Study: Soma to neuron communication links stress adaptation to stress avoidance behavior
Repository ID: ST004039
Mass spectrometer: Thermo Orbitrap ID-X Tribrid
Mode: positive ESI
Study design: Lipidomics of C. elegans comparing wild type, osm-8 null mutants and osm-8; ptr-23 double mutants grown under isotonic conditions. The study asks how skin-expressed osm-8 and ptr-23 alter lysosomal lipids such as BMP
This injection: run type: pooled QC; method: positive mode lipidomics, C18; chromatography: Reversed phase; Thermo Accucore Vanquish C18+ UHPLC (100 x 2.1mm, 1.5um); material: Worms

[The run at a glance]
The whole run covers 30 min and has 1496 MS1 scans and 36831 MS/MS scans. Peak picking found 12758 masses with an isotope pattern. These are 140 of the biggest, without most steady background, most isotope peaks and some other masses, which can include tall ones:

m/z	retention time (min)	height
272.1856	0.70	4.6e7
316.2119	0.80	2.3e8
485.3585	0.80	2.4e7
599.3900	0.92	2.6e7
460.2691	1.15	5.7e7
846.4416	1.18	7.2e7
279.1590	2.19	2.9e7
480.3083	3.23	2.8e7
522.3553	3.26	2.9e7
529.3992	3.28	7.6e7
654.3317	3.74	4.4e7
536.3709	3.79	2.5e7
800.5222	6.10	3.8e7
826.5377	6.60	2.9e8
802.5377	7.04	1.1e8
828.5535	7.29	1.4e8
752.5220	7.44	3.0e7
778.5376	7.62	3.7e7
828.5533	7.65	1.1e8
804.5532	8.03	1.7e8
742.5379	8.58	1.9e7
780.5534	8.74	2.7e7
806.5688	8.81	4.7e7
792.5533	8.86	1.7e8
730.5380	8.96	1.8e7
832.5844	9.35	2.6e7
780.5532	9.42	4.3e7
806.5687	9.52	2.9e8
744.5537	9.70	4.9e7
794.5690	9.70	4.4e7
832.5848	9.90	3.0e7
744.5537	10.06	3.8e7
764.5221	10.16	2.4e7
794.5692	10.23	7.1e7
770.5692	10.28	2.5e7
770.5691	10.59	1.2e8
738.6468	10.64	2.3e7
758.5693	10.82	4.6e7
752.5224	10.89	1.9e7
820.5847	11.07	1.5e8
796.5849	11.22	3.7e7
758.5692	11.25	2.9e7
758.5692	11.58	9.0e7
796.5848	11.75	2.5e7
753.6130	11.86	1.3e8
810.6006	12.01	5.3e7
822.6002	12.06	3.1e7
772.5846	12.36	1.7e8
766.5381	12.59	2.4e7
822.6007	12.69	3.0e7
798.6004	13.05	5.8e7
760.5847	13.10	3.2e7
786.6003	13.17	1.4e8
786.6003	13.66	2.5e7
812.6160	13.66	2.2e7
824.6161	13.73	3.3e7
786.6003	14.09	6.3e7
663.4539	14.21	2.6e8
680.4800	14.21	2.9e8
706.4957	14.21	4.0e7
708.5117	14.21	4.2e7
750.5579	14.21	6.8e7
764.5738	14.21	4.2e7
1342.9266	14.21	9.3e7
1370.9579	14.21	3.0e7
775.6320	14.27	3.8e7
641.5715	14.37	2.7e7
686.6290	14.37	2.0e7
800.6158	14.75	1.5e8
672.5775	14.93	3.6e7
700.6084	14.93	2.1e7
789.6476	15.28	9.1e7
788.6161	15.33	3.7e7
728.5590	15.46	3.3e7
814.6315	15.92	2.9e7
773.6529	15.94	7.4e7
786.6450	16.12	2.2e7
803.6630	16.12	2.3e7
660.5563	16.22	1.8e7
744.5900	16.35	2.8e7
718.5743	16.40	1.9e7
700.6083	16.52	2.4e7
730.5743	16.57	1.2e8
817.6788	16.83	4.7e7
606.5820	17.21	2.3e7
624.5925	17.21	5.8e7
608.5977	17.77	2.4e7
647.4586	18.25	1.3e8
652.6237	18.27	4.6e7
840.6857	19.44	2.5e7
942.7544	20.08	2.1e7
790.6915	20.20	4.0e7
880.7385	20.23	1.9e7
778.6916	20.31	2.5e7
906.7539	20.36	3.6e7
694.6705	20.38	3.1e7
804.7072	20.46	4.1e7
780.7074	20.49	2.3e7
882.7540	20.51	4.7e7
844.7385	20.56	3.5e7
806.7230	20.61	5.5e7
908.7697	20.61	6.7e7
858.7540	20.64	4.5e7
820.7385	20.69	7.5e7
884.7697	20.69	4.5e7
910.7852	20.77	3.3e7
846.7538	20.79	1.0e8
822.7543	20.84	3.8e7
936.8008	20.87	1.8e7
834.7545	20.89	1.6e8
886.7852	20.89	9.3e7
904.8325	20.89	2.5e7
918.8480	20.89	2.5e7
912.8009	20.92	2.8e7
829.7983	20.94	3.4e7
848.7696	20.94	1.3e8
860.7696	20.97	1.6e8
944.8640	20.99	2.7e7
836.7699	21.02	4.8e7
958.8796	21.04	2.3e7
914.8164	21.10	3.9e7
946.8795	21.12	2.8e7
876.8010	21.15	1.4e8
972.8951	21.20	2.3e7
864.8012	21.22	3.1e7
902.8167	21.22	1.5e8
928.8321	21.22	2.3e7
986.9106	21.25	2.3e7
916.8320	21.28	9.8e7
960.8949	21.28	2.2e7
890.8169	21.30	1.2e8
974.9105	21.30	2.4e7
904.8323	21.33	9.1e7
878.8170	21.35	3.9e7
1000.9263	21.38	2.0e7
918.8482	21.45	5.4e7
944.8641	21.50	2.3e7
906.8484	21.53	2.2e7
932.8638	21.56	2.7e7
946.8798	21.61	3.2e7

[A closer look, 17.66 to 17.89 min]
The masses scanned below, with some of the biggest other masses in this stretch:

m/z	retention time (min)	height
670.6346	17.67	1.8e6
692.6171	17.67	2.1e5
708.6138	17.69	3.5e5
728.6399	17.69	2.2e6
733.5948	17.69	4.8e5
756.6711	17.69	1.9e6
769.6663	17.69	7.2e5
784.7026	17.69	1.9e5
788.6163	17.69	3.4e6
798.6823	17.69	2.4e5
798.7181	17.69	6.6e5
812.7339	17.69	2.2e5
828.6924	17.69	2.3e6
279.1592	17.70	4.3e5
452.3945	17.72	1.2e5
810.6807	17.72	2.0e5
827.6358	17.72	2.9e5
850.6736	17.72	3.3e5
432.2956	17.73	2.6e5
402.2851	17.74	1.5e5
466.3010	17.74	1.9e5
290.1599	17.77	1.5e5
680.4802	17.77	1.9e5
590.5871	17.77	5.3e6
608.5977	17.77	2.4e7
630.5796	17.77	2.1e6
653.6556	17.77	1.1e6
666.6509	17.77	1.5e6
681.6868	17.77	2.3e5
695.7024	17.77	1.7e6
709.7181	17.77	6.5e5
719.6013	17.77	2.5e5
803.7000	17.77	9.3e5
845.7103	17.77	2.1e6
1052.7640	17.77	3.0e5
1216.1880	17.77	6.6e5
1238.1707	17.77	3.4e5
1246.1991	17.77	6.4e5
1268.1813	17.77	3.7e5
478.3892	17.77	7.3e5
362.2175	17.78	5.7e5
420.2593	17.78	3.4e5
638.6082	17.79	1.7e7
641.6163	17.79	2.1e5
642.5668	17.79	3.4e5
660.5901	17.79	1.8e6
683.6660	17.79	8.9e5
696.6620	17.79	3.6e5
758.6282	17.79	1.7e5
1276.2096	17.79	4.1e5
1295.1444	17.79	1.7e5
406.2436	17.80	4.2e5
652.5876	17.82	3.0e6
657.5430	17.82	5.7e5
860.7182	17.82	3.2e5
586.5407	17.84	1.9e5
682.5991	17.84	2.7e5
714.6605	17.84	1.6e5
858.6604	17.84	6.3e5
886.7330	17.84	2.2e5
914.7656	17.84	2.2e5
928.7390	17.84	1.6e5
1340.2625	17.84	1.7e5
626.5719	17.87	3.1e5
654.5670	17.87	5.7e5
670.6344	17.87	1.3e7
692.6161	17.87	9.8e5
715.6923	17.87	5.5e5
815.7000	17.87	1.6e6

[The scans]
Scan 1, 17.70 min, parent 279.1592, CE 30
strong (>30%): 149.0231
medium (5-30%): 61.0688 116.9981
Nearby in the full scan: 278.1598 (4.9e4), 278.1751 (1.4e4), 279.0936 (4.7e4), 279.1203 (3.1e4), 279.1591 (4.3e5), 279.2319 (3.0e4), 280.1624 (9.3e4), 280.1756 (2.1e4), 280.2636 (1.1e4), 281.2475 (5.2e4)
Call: Tentative composition C16H23O4+. Estimated probability 0.89. Class: Benzene and substituted derivatives.
Peak assignments:
  149.0231 C8H5O3+ (C8H18O lost)
Ranked candidates for C16H22O4 [M+H]+:
  0.26 Diisobutyl phthalate, CC(C)COC(=O)c1ccccc1C(=O)OCC(C)C
  0.06 Dibutyl phthalate, CCCCOC(=O)c1ccccc1C(=O)OCCCC
  0.05 Octyl hydrogen phthalate, CCCCCCCCOC(=O)c1ccccc1C(=O)O
  0.63 not listed

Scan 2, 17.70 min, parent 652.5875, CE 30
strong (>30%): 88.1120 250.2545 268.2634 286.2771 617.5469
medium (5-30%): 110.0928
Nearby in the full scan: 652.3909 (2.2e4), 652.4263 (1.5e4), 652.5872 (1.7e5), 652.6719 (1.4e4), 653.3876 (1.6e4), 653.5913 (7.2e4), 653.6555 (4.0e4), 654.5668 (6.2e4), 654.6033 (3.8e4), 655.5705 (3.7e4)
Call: Tentative composition C40H78NO5+.

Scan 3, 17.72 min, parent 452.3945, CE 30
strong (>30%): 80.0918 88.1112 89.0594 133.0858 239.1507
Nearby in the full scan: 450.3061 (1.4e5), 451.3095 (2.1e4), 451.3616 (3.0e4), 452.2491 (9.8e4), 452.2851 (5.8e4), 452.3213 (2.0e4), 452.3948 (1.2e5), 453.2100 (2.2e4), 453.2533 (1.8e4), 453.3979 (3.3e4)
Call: Tentative composition C24H54NO6+. This scan alone may not settle the call. Estimated probability 0.81. The spectrum may be mixed.

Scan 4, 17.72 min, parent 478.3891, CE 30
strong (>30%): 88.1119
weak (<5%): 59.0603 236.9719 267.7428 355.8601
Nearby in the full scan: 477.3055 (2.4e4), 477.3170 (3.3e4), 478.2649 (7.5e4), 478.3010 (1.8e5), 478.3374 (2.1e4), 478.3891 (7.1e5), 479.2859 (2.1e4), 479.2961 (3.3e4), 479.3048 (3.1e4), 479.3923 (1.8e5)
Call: Tentative composition C29H52NO4+. Estimated probability 0.85. Class: Steroids and steroid derivatives.
Peak assignments:
  88.1119 C5H14N+

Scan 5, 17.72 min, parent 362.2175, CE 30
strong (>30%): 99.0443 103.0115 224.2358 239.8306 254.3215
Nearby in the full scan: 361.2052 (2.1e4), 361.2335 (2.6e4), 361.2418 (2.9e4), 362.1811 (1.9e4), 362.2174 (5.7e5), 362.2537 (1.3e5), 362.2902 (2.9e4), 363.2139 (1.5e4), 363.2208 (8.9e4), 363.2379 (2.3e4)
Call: Tentative composition C17H32NO7+. This scan alone may not settle the call. Some main peaks are unassigned, so the spectrum may be mixed.

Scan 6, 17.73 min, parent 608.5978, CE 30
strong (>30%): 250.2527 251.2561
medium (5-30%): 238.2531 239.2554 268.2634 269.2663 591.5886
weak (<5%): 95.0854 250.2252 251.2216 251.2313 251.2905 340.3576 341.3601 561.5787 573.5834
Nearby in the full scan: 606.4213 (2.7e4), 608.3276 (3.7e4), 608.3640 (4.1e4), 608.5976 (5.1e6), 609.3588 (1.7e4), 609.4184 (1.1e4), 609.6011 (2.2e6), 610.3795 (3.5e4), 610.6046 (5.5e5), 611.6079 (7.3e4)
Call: A weak lead: Cer 39:0;O3, C39H79NO4, [M+H-H2O]+. This ion alone may not settle the call. Estimated probability 0.54.
Peak assignments:
  238.2531 C16H32N+
  250.2527 C17H32N+
  268.2634 C17H34NO+

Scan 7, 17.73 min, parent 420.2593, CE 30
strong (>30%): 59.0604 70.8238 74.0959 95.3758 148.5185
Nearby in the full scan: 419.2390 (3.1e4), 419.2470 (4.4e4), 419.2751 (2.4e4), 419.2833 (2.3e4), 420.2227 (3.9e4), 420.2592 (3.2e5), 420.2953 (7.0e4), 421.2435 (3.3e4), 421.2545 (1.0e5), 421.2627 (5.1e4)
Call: Tentative composition C20H38NO8+. This scan alone may not settle the call. Some main peaks are unassigned, so the spectrum may be mixed.

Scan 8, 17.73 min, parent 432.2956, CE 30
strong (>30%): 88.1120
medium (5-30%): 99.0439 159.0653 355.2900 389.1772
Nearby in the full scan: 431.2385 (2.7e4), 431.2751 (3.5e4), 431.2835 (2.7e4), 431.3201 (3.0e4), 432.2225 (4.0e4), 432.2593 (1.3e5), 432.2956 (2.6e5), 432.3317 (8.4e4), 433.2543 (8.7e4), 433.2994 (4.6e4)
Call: Tentative composition C22H42NO7+. This scan alone may not settle the call. Estimated probability 0.71. The spectrum may be mixed.
Peak assignments:
  88.1120 C5H14N+
  99.0439 C5H7O2+
  159.0653 C7H11O4+

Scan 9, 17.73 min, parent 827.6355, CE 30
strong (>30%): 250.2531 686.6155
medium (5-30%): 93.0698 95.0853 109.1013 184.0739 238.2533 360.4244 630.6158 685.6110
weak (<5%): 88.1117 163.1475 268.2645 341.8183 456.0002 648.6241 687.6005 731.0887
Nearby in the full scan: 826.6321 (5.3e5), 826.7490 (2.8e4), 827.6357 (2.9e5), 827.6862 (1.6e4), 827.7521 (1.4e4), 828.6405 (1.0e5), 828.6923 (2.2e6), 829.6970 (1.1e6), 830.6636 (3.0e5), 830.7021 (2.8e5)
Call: The ion is C47H89NO8P+. The selected precursor is its M+1 isotope peak.

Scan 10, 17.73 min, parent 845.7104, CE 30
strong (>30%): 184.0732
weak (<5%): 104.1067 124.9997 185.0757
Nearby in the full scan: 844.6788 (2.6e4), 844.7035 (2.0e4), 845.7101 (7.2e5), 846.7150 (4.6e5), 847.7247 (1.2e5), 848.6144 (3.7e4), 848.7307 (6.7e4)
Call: Tentative composition C48H98N2O7P+. Estimated probability 0.71.
Peak assignments:
  184.0732 C5H15NO4P+

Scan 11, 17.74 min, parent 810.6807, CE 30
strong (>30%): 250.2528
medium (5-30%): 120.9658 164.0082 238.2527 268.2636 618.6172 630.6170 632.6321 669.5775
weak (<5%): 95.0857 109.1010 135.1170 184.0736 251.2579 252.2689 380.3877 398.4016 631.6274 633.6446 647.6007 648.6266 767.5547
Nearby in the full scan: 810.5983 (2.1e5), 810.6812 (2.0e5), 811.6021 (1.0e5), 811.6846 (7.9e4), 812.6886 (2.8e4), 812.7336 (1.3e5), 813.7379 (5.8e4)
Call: A weak lead: HexCer 42:2;O2, C48H91NO8, [M+H]+. Estimated probability 0.54. The spectrum may be mixed.
Peak assignments:
  238.2527 C16H32N+
  250.2528 C17H32N+
  268.2636 C17H34NO+
  618.6172 C41H80NO2+ (C7H12O6 lost)
  630.6170 C42H80NO2+ (C6H12O6 lost)
  632.6321 C42H82NO2+ (C6H10O6 lost)
  648.6266 C42H82NO3+ (C6H10O5 lost)

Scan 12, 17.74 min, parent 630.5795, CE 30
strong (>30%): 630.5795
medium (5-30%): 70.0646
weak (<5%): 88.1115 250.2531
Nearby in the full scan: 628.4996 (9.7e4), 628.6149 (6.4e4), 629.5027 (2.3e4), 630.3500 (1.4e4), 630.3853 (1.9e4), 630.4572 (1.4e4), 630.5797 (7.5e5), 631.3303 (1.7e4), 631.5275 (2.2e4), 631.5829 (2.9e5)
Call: Lipid Cer 39:1;O2 (C39H77NO3, [M+Na]+); chains and positions are not fixed. This ion alone may not settle the call. Estimated probability 0.92.
Peak assignments:
  70.0646 C4H8N+
  88.1115 C5H14N+
  250.2531 C17H32N+
  630.5795 precursor

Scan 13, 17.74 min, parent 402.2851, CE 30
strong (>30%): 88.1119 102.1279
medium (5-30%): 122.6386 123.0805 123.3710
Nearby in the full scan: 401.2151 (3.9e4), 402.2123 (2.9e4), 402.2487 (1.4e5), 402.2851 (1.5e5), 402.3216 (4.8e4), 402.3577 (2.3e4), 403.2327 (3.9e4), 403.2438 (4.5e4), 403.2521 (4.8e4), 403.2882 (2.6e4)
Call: The ion is C21H40NO6+. Estimated probability 0.90. The spectrum may be mixed.
Peak assignments:
  88.1119 C5H14N+
  102.1279 C6H16N+
  123.0805 C8H11O+

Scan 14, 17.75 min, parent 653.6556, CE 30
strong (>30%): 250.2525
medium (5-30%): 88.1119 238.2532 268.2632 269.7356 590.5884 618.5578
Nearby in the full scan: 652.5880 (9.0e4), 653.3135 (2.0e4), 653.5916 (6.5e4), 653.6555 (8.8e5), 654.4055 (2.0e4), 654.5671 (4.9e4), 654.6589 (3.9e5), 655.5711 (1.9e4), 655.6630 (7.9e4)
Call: Probably Cer 41:1;O2, C41H81NO3, as [M+NH4]+. Estimated probability 0.89.
Peak assignments:
  88.1119 C5H14N+
  238.2532 C16H32N+
  250.2525 C17H32N+
  268.2632 C17H34NO+

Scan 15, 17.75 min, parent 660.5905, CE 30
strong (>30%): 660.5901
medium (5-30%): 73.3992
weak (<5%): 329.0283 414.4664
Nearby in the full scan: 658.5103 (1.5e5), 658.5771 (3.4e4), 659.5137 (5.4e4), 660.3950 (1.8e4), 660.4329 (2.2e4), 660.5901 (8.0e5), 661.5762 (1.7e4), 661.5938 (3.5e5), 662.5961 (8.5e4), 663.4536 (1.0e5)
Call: The ion is C40H79NNaO4+. This ion alone may not settle the call.

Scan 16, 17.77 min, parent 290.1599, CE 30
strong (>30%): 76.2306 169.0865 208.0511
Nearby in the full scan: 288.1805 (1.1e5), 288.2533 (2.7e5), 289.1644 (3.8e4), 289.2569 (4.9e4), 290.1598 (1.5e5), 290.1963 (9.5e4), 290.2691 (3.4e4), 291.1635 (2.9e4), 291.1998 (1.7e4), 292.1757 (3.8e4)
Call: Ion C13H24NO6+, likely [M+NH4]+ of C13H20O6; structure open. This scan alone may not settle the call. Estimated probability 0.86.
Peak assignments:
  169.0865 C9H13O3+ (C4H11NO3 lost)

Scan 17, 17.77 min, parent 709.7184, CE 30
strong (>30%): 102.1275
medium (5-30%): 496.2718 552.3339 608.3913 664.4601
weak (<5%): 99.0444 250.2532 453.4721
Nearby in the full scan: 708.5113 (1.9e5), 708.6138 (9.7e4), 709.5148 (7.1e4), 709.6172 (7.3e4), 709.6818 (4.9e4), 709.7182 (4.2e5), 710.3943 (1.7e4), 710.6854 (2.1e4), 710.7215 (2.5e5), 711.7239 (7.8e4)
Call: Low-mass fragments fit 102.1275 C6H16N+. Candidate ion formulas, none certain: C45H93N2O3+ 0.46. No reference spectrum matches.

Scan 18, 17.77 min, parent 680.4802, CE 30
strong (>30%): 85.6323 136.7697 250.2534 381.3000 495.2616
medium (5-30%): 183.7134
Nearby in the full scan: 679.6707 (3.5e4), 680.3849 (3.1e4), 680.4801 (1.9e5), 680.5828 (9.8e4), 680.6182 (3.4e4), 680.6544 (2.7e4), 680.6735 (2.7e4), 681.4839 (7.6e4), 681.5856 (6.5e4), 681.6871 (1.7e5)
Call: Tentative composition C42H67NO4P+. This scan alone may not settle the call. The spectrum may be mixed.

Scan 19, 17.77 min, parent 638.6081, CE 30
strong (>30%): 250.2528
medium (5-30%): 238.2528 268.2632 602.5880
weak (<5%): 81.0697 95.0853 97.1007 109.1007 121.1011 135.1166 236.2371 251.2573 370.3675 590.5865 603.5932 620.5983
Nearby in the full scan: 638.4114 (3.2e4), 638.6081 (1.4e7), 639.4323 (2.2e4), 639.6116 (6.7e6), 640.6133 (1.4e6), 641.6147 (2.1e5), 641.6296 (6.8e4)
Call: Probably Cer 40:1;O3, C40H79NO4, as [M+H]+. Estimated probability 0.88.
Peak assignments:
  238.2528 C16H32N+
  250.2528 C17H32N+
  268.2632 C17H34NO+
  590.5865 C39H76NO2+ (CH4O2 lost)

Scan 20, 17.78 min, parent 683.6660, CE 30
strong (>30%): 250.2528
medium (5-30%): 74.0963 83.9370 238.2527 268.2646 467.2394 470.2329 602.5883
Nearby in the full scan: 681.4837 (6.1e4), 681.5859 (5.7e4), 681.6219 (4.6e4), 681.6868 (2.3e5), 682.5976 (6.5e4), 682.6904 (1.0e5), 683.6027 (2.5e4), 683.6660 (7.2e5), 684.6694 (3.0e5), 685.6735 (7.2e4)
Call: Probably Cer 42:1;O3, C42H83NO4, as [M+NH4]+. Estimated probability 0.78.
Peak assignments:
  74.0963 C4H12N+
  238.2527 C16H32N+
  250.2528 C17H32N+

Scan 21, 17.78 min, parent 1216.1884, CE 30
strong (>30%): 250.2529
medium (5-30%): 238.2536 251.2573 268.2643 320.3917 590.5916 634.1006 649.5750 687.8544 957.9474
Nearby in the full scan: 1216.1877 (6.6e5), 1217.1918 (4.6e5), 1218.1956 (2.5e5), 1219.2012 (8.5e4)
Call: Tentative composition C78H155N2O6+. Estimated probability 0.71.
Peak assignments:
  250.2529 C17H32N+

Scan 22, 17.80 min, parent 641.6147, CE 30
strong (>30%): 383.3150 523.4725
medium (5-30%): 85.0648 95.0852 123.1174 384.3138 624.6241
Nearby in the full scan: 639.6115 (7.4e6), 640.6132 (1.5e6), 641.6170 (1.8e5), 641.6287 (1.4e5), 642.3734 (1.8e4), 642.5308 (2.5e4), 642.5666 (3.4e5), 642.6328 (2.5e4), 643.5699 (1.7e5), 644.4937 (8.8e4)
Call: Low-mass fragments fit 95.0852 C7H11+, 85.0648 C5H9O+. No confident formula. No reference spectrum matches.

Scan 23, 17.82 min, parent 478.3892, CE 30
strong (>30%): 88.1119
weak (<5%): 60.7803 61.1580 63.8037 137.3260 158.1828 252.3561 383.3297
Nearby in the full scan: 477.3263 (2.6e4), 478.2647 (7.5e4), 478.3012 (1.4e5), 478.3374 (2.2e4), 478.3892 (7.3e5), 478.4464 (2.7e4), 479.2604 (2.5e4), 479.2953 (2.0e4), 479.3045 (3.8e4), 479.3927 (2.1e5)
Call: The ion is C29H52NO4+. Estimated probability 0.94. Class: Steroids and steroid derivatives.
Peak assignments:
  88.1119 C5H14N+

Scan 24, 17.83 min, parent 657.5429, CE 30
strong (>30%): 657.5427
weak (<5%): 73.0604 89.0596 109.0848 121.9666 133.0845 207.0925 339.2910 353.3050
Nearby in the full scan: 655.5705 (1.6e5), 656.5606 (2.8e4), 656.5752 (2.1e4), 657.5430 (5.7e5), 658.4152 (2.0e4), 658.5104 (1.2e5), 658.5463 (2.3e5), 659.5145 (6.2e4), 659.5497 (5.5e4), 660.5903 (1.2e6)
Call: The ion is C40H74NaO5+. This ion alone may not settle the call.

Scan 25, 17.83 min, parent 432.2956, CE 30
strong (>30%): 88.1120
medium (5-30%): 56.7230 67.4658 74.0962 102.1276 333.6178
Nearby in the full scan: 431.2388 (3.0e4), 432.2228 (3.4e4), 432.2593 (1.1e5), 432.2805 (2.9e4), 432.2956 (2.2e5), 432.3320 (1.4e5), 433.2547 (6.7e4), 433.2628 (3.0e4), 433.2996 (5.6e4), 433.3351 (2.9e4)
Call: Tentative composition C22H42NO7+. Estimated probability 0.72. The spectrum may be mixed.
Peak assignments:
  74.0962 C4H12N+
  88.1120 C5H14N+
  102.1276 C6H16N+
Ranked candidates for C22H38O7 [M+NH4]+:
  0.14 Ascorbyl palmitate, CCCCCCCCCCCCCCCC(=O)OCC(O)C1OC(=O)C(O)=C1O
  0.86 not listed

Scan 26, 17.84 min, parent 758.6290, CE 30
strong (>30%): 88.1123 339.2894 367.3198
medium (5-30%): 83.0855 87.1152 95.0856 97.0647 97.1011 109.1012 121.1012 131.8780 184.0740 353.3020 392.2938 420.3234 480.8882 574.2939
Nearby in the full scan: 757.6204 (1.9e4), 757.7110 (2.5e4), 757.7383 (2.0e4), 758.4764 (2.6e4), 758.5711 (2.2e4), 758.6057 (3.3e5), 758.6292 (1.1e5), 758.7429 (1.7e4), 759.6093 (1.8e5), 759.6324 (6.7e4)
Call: Candidate ion formulas, none certain: C47H84NO6+ 0.89. Assuming C47H84NO6+: peaks explained: 392.2938 C27H38NO+, 367.3198 C23H43O3+, 339.2894 C21H39O3+, 121.1012 C9H13+, 109.1012 C8H13+, 97.1011 C7H13+, 97.0647 C6H9O+, 95.0856 C7H11+, 83.0855 C6H11+. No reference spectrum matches. The spectrum may be mixed.

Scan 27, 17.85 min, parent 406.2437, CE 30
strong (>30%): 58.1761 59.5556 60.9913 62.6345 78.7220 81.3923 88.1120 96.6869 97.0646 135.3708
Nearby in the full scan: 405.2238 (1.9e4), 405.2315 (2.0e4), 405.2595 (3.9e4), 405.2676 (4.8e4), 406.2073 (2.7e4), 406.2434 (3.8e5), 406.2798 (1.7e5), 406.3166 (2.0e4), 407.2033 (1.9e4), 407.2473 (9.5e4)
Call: Tentative composition C19H36NO8+. This scan alone may not settle the call. Some main peaks are unassigned, so the spectrum may be mixed.

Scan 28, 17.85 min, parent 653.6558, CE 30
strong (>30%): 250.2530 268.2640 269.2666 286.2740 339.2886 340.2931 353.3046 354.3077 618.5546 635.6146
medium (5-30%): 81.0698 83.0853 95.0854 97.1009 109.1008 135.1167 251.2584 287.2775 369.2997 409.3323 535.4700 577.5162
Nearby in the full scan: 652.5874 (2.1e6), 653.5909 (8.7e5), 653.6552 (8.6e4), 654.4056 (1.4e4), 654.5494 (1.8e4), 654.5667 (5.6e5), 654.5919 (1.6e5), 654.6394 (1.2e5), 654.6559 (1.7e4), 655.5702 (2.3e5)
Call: A weak lead: Cer 41:1;O2, C41H81NO3, [M+NH4]+. Estimated probability 0.55. The spectrum may be mixed.
Peak assignments:
  81.0698 C6H9+
  83.0853 C6H11+
  95.0854 C7H11+
  97.1009 C7H13+
  109.1008 C8H13+
  135.1167 C10H15+
  250.2530 C17H32N+
  268.2640 C17H34NO+
  286.2740 C17H36NO2+
  339.2886 C21H39O3+
  353.3046 C22H41O3+

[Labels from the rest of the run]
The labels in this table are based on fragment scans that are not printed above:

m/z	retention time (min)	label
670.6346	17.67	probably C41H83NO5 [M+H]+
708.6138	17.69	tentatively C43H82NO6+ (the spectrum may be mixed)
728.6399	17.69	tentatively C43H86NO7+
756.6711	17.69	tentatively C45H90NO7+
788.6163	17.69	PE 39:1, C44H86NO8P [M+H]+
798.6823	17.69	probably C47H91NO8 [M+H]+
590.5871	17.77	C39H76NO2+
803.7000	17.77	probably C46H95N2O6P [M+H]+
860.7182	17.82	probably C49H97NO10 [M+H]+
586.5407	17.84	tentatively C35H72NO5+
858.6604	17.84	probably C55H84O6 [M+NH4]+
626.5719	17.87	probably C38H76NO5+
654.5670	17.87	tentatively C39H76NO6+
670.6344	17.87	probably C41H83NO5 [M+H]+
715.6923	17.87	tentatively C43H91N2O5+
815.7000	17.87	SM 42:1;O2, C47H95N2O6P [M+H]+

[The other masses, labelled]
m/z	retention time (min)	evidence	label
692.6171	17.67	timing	probably [M+Na]+ of the molecule that gives 670.6346 (C41H83NO5)
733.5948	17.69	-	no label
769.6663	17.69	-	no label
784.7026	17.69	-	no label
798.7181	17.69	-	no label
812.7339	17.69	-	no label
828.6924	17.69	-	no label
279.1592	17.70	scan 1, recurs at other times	tentatively C16H23O4+ (perhaps background, or a peak's tail)
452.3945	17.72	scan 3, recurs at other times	tentatively C24H54NO6+ (the spectrum may be mixed) (perhaps background, or a peak's tail)
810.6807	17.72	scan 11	tentatively HexCer 42:2;O2, C48H91NO8 [M+H]+ (the spectrum may be mixed)
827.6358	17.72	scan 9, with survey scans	probably an isotope peak of 826.6321
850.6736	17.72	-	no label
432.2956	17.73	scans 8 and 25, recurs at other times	tentatively C22H42NO7+ (the spectrum may be mixed) (perhaps background, or a peak's tail)
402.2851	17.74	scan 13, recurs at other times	C21H40NO6+ (the spectrum may be mixed) (perhaps background, or a peak's tail)
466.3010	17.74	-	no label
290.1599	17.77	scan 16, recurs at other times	probably C13H20O6 [M+NH4]+ (perhaps background, or a peak's tail)
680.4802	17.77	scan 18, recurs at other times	tentatively C42H67NO4P+ (the spectrum may be mixed) (perhaps background, or a peak's tail)
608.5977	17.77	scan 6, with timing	tentatively Cer 39:0;O3, C39H79NO4 [M+H-H2O]+, though it may just be [M+H]+ of the molecule that gives 630.5796 (likely Cer 39:1;O2)
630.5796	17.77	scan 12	likely Cer 39:1;O2, C39H77NO3 [M+Na]+
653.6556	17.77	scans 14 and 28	likely Cer 41:1;O2, C41H81NO3 [M+NH4]+
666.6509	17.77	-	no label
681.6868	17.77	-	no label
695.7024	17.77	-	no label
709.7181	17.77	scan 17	no label
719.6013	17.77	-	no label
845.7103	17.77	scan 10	tentatively C48H98N2O7P+
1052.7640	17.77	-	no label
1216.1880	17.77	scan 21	tentatively C78H155N2O6+
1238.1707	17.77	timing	probably [2M+Na]+ of the molecule that gives 630.5796 (likely Cer 39:1;O2)
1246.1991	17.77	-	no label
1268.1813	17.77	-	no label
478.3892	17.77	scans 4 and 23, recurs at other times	tentatively C29H52NO4+ (perhaps background, or a peak's tail)
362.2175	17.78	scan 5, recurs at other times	tentatively C17H32NO7+ (the spectrum may be mixed) (perhaps background, or a peak's tail)
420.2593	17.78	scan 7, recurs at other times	tentatively C20H38NO8+ (the spectrum may be mixed) (perhaps background, or a peak's tail)
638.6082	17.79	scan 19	likely Cer 40:1;O3, C40H79NO4 [M+H]+
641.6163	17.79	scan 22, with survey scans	probably an isotope peak of 638.6082
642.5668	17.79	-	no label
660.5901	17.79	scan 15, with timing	probably [M+Na]+ of the molecule that gives 638.6082 (likely Cer 40:1;O3)
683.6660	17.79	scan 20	likely Cer 42:1;O3, C42H83NO4 [M+NH4]+
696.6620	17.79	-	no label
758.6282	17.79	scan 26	no label
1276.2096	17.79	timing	probably [2M+H]+ of the molecule that gives 638.6082 (likely Cer 40:1;O3)
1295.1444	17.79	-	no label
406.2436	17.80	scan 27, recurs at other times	tentatively C19H36NO8+ (the spectrum may be mixed) (perhaps background, or a peak's tail)
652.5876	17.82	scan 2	tentatively C40H78NO5+
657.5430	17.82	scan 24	probably C40H74NaO5+
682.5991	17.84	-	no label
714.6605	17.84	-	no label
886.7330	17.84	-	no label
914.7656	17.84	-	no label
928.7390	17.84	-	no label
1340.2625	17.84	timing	probably [2M+H]+ of the molecule that gives 670.6344 (C41H83NO5)
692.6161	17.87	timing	probably [M+Na]+ of the molecule that gives 670.6344 (C41H83NO5)

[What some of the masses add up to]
- At 17.67 min, 2 masses probably come from one molecule, C41H83NO5: 670.6346 [M+H]+ and 692.6171 [M+Na]+.
- At 17.77 min, 2 masses probably come from one molecule, likely Cer 39:1;O2 (C39H77NO3): 630.5796 [M+Na]+ and 1238.1707 [2M+Na]+.
- At 17.79 min, 3 masses probably come from one molecule, likely Cer 40:1;O3 (C40H79NO4): 638.6082 [M+H]+, 660.5901 [M+Na]+ and 1276.2096 [2M+H]+.
- At 17.87 min, 3 masses probably come from one molecule, C41H83NO5: 670.6344 [M+H]+, 692.6161 [M+Na]+ and 1340.2625 [2M+H]+.